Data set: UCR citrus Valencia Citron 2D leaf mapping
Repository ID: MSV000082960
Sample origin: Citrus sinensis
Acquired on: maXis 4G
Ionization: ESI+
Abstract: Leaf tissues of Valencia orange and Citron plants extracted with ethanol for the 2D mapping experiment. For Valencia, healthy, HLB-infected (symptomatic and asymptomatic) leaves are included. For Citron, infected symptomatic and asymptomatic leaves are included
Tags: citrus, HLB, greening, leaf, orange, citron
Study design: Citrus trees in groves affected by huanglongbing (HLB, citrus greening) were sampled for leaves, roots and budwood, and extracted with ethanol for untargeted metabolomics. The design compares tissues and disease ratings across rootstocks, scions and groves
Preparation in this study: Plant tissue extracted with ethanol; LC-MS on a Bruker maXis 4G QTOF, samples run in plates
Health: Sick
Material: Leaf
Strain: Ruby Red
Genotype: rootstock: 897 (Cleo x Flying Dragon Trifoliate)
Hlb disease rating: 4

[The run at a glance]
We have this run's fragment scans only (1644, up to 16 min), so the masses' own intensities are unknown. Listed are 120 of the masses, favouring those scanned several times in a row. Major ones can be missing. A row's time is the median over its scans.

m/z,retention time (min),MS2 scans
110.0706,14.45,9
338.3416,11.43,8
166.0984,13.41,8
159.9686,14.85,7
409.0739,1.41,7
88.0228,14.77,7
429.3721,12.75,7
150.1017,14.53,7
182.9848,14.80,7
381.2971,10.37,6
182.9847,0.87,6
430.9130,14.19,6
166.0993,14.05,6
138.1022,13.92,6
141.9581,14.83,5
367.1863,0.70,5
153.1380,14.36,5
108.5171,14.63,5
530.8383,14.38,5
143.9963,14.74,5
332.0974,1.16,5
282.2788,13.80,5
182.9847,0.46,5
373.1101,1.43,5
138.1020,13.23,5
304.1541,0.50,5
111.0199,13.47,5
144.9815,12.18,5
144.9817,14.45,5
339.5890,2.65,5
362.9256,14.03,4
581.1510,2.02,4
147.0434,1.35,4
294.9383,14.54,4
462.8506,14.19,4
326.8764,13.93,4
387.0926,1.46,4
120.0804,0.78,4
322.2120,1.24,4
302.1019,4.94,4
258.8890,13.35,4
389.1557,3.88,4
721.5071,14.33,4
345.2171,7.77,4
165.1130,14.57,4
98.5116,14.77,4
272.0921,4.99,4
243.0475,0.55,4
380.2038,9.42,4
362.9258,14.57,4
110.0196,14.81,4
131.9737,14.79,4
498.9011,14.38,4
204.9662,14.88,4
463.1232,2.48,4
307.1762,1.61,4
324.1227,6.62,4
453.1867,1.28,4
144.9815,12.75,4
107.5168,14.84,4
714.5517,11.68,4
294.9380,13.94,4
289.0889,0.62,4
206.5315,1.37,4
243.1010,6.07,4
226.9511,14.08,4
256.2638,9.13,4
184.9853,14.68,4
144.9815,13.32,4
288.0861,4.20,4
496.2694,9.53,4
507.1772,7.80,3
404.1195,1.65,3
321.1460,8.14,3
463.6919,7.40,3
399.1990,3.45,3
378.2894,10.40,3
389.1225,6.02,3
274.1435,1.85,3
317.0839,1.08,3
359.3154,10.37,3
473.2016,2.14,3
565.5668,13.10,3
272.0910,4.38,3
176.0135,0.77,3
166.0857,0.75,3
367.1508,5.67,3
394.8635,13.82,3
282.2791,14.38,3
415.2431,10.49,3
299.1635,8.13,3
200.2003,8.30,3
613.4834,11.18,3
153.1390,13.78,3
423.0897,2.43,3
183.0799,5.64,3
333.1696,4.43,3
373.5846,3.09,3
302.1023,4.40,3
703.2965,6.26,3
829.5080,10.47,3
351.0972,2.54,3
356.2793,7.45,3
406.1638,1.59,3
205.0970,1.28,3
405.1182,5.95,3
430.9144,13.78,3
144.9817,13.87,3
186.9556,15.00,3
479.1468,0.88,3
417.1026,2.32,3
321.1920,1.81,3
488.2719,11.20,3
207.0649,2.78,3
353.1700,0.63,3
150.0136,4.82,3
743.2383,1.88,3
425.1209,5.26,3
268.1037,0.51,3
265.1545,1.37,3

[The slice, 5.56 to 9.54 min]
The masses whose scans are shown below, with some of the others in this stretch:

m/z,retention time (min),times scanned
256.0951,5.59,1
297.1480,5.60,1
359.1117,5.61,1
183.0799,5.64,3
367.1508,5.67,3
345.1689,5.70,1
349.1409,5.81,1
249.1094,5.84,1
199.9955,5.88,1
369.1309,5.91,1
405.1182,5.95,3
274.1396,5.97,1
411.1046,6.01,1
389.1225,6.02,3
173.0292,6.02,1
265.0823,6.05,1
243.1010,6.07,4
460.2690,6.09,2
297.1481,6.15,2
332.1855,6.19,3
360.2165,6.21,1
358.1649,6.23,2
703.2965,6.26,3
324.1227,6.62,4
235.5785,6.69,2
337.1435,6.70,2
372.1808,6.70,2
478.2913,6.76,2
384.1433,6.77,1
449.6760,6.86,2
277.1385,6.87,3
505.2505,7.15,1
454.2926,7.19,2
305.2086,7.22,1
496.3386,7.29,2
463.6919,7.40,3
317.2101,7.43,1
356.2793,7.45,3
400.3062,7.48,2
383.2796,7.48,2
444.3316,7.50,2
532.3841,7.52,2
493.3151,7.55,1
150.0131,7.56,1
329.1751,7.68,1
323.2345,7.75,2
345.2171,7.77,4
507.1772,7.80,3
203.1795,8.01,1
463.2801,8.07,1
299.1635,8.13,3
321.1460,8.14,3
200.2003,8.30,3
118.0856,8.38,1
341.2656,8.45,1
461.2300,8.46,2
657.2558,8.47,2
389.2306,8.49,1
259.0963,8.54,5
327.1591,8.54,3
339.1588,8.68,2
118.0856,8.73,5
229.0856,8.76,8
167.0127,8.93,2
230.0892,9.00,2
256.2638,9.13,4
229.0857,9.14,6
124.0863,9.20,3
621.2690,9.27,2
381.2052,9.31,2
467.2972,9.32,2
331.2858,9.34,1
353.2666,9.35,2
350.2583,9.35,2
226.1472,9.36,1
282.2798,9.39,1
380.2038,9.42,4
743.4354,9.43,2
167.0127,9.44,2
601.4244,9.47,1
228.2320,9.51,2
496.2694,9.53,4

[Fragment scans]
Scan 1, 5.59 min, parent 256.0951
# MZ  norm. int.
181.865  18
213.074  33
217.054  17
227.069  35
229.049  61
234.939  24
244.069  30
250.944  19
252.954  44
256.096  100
The ion is C15H14NO3+. A better scan would help confirm this. Much of the strong signal is not assigned to this ion.

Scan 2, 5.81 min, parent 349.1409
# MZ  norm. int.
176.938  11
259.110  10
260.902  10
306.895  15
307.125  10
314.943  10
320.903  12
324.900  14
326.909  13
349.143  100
Ion formula probably C20H22NaO4+. Another ion of the same compound would help confirm this.

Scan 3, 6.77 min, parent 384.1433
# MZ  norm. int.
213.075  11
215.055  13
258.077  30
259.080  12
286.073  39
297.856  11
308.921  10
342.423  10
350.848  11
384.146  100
Tentative formulas, best first: C21H22NO6+, score 0.13. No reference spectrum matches.

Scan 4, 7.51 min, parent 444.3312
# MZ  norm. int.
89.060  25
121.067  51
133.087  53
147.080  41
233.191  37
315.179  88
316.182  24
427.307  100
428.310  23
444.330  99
Ion formula probably C24H46NO6+. Estimated probability 0.63.
Peak formulas, by exact mass: 147.080 = C10H11O+ | 233.191 = C16H25O+ | 315.179 = C16H27O6+ | 427.307 = C24H43O6+ | 444.330 = precursor
Candidates for C24H42O6 [M+NH4]+, with the chance of each: CCCCCC(C)(C)c1ccc(OCCOCCOCCOCCOCCO)cc1, p=0.13 | CCCCC(CCC)OCCOCCOCCOCCOCCOc1ccccc1, p=0.04 | CCCCCCCCc1ccc(OCCOCCOCCOCCOCCO)cc1, p=0.04 | CC(C)CCCCCc1ccc(OCCOCCOCCOCCOCCO)cc1, p=0.04 | not listed, p=0.75

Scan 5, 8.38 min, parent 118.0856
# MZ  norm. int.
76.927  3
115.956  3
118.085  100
Ion formula probably C5H12NO2+. A better scan would help confirm this.

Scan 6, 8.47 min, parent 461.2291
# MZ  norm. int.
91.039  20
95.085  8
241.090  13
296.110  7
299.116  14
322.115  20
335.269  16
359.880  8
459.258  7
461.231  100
Fragments with one fitting formula: 91.039 C3H7O3+. No confident formula. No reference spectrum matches.

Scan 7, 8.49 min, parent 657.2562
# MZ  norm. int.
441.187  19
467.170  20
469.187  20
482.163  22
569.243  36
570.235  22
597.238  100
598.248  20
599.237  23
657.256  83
Ion formula probably C35H37N4O9+. Another ion of the same compound would help confirm this. Estimated probability 0.57.
Peak formulas, by exact mass: 569.243 = C32H33N4O6+ | 597.238 = C33H33N4O7+ | 599.237 = C34H35N2O8+ | 657.256 = precursor

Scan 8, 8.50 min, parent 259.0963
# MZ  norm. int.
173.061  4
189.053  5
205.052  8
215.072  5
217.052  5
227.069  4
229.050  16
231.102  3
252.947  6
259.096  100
The ion is C15H15O4+.

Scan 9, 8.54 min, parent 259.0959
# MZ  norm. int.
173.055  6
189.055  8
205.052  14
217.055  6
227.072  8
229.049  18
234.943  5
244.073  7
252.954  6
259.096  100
The ion is C15H15O4+.

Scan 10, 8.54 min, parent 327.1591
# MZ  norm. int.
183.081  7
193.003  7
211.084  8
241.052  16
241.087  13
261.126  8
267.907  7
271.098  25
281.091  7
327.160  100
Ion formula probably C20H23O4+.

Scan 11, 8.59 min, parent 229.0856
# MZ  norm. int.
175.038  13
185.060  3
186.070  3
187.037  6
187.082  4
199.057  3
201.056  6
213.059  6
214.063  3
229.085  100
The ion is C14H13O3+.

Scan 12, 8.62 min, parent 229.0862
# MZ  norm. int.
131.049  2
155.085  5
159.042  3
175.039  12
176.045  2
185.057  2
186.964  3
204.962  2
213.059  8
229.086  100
The ion is C14H13O3+.

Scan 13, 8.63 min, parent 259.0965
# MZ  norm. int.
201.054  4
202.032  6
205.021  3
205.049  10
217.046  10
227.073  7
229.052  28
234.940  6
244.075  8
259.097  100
The ion is C15H15O4+.

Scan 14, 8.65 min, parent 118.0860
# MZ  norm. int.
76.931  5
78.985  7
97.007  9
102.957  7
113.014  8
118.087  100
Ion formula probably C5H12NO2+.

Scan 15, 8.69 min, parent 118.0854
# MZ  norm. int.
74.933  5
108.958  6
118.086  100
Ion formula probably C5H12NO2+. A better scan would help confirm this.

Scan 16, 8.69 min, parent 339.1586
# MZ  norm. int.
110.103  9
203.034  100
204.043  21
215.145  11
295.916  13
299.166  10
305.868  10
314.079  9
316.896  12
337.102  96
Ion formula probably C21H23O4+.

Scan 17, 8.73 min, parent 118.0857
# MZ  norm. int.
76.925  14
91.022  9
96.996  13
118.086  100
Ion formula probably C5H12NO2+.

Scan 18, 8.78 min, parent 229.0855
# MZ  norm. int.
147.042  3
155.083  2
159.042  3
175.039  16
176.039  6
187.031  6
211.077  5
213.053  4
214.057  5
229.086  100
The ion is C14H13O3+.

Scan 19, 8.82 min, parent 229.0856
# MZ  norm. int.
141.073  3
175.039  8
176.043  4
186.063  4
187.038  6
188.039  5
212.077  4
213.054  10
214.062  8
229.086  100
The ion is C14H13O3+.

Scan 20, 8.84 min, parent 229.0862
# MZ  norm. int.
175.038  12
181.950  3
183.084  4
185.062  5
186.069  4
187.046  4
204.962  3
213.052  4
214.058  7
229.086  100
The ion is C14H13O3+.

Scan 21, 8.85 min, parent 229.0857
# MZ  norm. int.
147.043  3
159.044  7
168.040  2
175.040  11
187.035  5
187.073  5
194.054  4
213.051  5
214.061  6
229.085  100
The ion is C14H13O3+.

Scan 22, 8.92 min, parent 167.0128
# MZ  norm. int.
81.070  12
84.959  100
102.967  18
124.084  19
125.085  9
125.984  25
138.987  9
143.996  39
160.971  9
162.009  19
Reads as calcium adduct ion (CaC5H7N2O2+). Estimated probability 0.89.

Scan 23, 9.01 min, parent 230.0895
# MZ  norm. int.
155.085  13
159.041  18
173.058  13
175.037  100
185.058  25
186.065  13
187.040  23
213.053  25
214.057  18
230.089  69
The ion is C14H13O3+. The selected precursor is its M+1 isotope peak.

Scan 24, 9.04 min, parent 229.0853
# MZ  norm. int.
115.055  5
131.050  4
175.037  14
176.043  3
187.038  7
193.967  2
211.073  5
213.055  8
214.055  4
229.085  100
C14H13O3+; most likely C14H12O3 as [M+H]+. No structure assigned.

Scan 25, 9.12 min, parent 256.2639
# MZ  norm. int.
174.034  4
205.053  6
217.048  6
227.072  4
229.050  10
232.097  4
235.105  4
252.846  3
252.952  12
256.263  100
Ion formula probably C16H34NO+. A better scan would help confirm this.

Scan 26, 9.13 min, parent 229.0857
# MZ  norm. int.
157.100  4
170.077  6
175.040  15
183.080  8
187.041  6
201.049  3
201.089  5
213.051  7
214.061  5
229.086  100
The ion is C14H13O3+.

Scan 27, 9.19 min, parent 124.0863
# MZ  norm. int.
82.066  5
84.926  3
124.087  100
C6H10N3+; most likely C6H9N3 as [M+H]+. No structure assigned. Estimated probability 0.88.
Peak formulas, by exact mass: 82.066 = C5H8N+ | 124.087 = precursor
Candidates for C6H9N3 [M+H]+, with the chance of each: 2-amino-4,6-dimethylpyrimidine, Cc1cc(C)nc(N)n1, p=0.15 | not listed, p=0.85

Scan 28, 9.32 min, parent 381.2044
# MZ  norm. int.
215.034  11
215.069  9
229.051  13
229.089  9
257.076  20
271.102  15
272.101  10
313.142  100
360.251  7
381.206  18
C24H29O4+; most likely C24H28O4 as [M+H]+. No structure assigned. Estimated probability 0.81. Likely class: Coumarins and derivatives. A better scan would help confirm this.
Peak formulas, by exact mass: 215.034 = C12H7O4+ | 215.069 = C13H11O3+ | 229.051 = C13H9O4+ | 313.142 = C19H21O4+
Candidates for C24H28O4 [M+H]+, with the chance of each: Ponfolin, C=CC(C)(C)Oc1c2c(c(C(C)(C)C=C)c3oc(=O)ccc13)OC(C)(C)C=C2, p=0.39 | Clausarin, C=CC(C)(C)c1cc2c(O)c3c(c(C(C)(C)C=C)c2oc1=O)OC(C)(C)C=C3, p=0.05 | not listed, p=0.56

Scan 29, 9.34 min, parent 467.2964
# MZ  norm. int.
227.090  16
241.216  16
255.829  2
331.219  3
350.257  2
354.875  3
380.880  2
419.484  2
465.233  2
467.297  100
Ion formula probably C24H44NaO7+. Another ion of the same compound would help confirm this. Estimated probability 0.80.
Peak formulas, by exact mass: 241.216 = C15H29O2+ | 467.297 = precursor

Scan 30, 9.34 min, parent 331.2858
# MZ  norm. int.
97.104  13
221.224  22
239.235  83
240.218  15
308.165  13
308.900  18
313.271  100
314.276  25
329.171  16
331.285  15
C19H39O4+; most likely C19H38O4 as [M+H]+. No structure assigned. Estimated probability 0.83.
Peak formulas, by exact mass: 221.224 = C16H29+ | 239.235 = C16H31O+ | 313.271 = C19H37O3+ | 331.285 = precursor

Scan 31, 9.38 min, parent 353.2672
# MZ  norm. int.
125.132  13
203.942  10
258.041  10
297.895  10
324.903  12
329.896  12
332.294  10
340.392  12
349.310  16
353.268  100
Elutes with scan 30, and together they fit one molecule, C19H38O4, as [M+H]+ there and [M+Na]+ here. So this ion is probably C19H38NaO4+.

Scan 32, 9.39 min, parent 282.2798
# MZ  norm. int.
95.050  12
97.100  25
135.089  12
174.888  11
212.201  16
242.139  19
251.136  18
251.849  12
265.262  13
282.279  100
Ion formula probably C18H36NO+. Much of the strong signal is not assigned to this ion.

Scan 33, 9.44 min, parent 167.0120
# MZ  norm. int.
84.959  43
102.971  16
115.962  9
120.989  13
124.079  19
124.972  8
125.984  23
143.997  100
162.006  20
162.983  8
Reads as calcium adduct ion (CaC5H7N2O2+). Estimated probability 0.86.

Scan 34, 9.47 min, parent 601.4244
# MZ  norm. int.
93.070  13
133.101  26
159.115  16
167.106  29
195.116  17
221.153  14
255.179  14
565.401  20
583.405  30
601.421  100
Ion formula probably C40H57O4+. A better scan would help confirm this.

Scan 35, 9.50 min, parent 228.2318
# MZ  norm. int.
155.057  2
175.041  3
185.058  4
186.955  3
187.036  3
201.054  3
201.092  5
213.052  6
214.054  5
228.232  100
Ion formula probably C14H30NO+. A better scan would help confirm this.

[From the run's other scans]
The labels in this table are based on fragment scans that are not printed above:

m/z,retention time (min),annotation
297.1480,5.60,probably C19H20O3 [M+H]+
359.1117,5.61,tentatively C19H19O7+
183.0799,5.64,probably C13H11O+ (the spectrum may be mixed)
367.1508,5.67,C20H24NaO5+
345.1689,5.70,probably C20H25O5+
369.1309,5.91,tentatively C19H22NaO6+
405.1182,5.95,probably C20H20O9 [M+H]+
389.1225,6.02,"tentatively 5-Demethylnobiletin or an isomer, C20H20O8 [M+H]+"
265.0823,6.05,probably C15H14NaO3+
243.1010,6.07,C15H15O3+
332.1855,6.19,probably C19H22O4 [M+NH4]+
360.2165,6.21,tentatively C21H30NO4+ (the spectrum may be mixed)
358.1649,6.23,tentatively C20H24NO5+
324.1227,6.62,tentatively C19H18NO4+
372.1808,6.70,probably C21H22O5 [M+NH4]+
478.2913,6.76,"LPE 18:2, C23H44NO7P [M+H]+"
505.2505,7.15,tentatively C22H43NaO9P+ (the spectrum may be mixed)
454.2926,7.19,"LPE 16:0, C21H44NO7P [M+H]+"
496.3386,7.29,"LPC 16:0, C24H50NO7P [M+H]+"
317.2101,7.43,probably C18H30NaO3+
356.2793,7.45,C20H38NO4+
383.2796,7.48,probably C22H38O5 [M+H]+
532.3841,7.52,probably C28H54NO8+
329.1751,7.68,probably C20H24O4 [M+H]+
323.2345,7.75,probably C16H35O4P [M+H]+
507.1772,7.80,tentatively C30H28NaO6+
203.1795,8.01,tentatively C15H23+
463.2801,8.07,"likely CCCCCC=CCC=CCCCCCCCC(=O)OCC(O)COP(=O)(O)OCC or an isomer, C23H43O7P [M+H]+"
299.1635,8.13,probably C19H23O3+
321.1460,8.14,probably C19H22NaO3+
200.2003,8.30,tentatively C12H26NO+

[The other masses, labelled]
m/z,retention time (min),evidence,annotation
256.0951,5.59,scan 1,probably C15H14NO3+ (the spectrum may be mixed)
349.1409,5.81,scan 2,tentatively C20H22NaO4+
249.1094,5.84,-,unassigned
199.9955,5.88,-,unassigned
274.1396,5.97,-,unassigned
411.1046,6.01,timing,probably [M+Na]+ of the molecule that gives 389.1225 (tentatively 5-Demethylnobiletin or an isomer)
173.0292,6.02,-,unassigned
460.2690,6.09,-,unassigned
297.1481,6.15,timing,probably [M+H-H2O]+ of the molecule that gives 332.1855 (C19H22O4)
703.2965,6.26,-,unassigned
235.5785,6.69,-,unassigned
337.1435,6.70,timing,probably [M+H-H2O]+ of the molecule that gives 372.1808 (C21H22O5)
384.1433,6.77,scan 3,unassigned
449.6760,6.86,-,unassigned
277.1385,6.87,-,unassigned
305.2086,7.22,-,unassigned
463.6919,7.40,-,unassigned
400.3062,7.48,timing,probably [M+NH4]+ of the molecule that gives 383.2796 (C22H38O5)
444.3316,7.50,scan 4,tentatively C24H46NO6+
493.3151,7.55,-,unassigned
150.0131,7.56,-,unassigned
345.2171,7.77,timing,probably [M+Na]+ of the molecule that gives 323.2345 (C16H35O4P)
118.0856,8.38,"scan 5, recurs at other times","tentatively C5H12NO2+ (perhaps background, or a peak's tail)"
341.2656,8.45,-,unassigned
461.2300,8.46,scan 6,unassigned
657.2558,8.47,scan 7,tentatively C35H37N4O9+
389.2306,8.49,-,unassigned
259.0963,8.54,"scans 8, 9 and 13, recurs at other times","probably C15H15O4+ (perhaps background, or a peak's tail)"
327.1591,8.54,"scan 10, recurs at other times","tentatively C20H23O4+ (perhaps background, or a peak's tail)"
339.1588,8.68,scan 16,tentatively C21H23O4+
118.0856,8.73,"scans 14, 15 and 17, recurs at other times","tentatively C5H12NO2+ (perhaps background, or a peak's tail)"
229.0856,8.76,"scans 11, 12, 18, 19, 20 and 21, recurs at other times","probably C14H13O3+ (perhaps background, or a peak's tail)"
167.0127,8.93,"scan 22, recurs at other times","probably a calcium adduct ion (perhaps background, or a peak's tail)"
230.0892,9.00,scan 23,perhaps an isotope peak of C14H13O3+
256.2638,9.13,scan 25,tentatively C16H34NO+
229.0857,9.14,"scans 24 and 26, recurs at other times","probably C14H12O3 [M+H]+ (perhaps background, or a peak's tail)"
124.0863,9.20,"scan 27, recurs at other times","probably C6H9N3 [M+H]+ (perhaps background, or a peak's tail)"
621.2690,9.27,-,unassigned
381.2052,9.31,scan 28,probably C24H28O4 [M+H]+
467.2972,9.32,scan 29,tentatively C24H44NaO7+
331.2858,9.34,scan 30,probably C19H38O4 [M+H]+
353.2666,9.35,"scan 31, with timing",probably [M+Na]+ of the molecule that gives 331.2858 (C19H38O4)
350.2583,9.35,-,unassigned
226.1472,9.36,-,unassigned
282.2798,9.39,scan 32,tentatively C18H36NO+ (the spectrum may be mixed)
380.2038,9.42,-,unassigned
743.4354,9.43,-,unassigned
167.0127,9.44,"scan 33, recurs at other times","probably a calcium adduct ion (perhaps background, or a peak's tail)"
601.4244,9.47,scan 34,tentatively C40H57O4+
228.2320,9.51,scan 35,tentatively C14H30NO+
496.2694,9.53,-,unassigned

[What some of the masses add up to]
- At 6.02 min, 2 masses probably come from one molecule, tentatively 5-Demethylnobiletin or an isomer (C20H20O8): 389.1225 [M+H]+ and 411.1046 [M+Na]+.
- At 6.19 min, 2 masses probably come from one molecule, C19H22O4: 332.1855 [M+NH4]+ and 297.1481 [M+H-H2O]+.
- At 6.70 min, 2 masses probably come from one molecule, C21H22O5: 372.1808 [M+NH4]+ and 337.1435 [M+H-H2O]+.
- At 7.48 min, 2 masses probably come from one molecule, C22H38O5: 383.2796 [M+H]+ and 400.3062 [M+NH4]+.
- At 7.75 min, 2 masses probably come from one molecule, C16H35O4P: 323.2345 [M+H]+ and 345.2171 [M+Na]+.
- At 9.34 min, 2 masses probably come from one molecule, C19H38O4: 331.2858 [M+H]+ and 353.2666 [M+Na]+.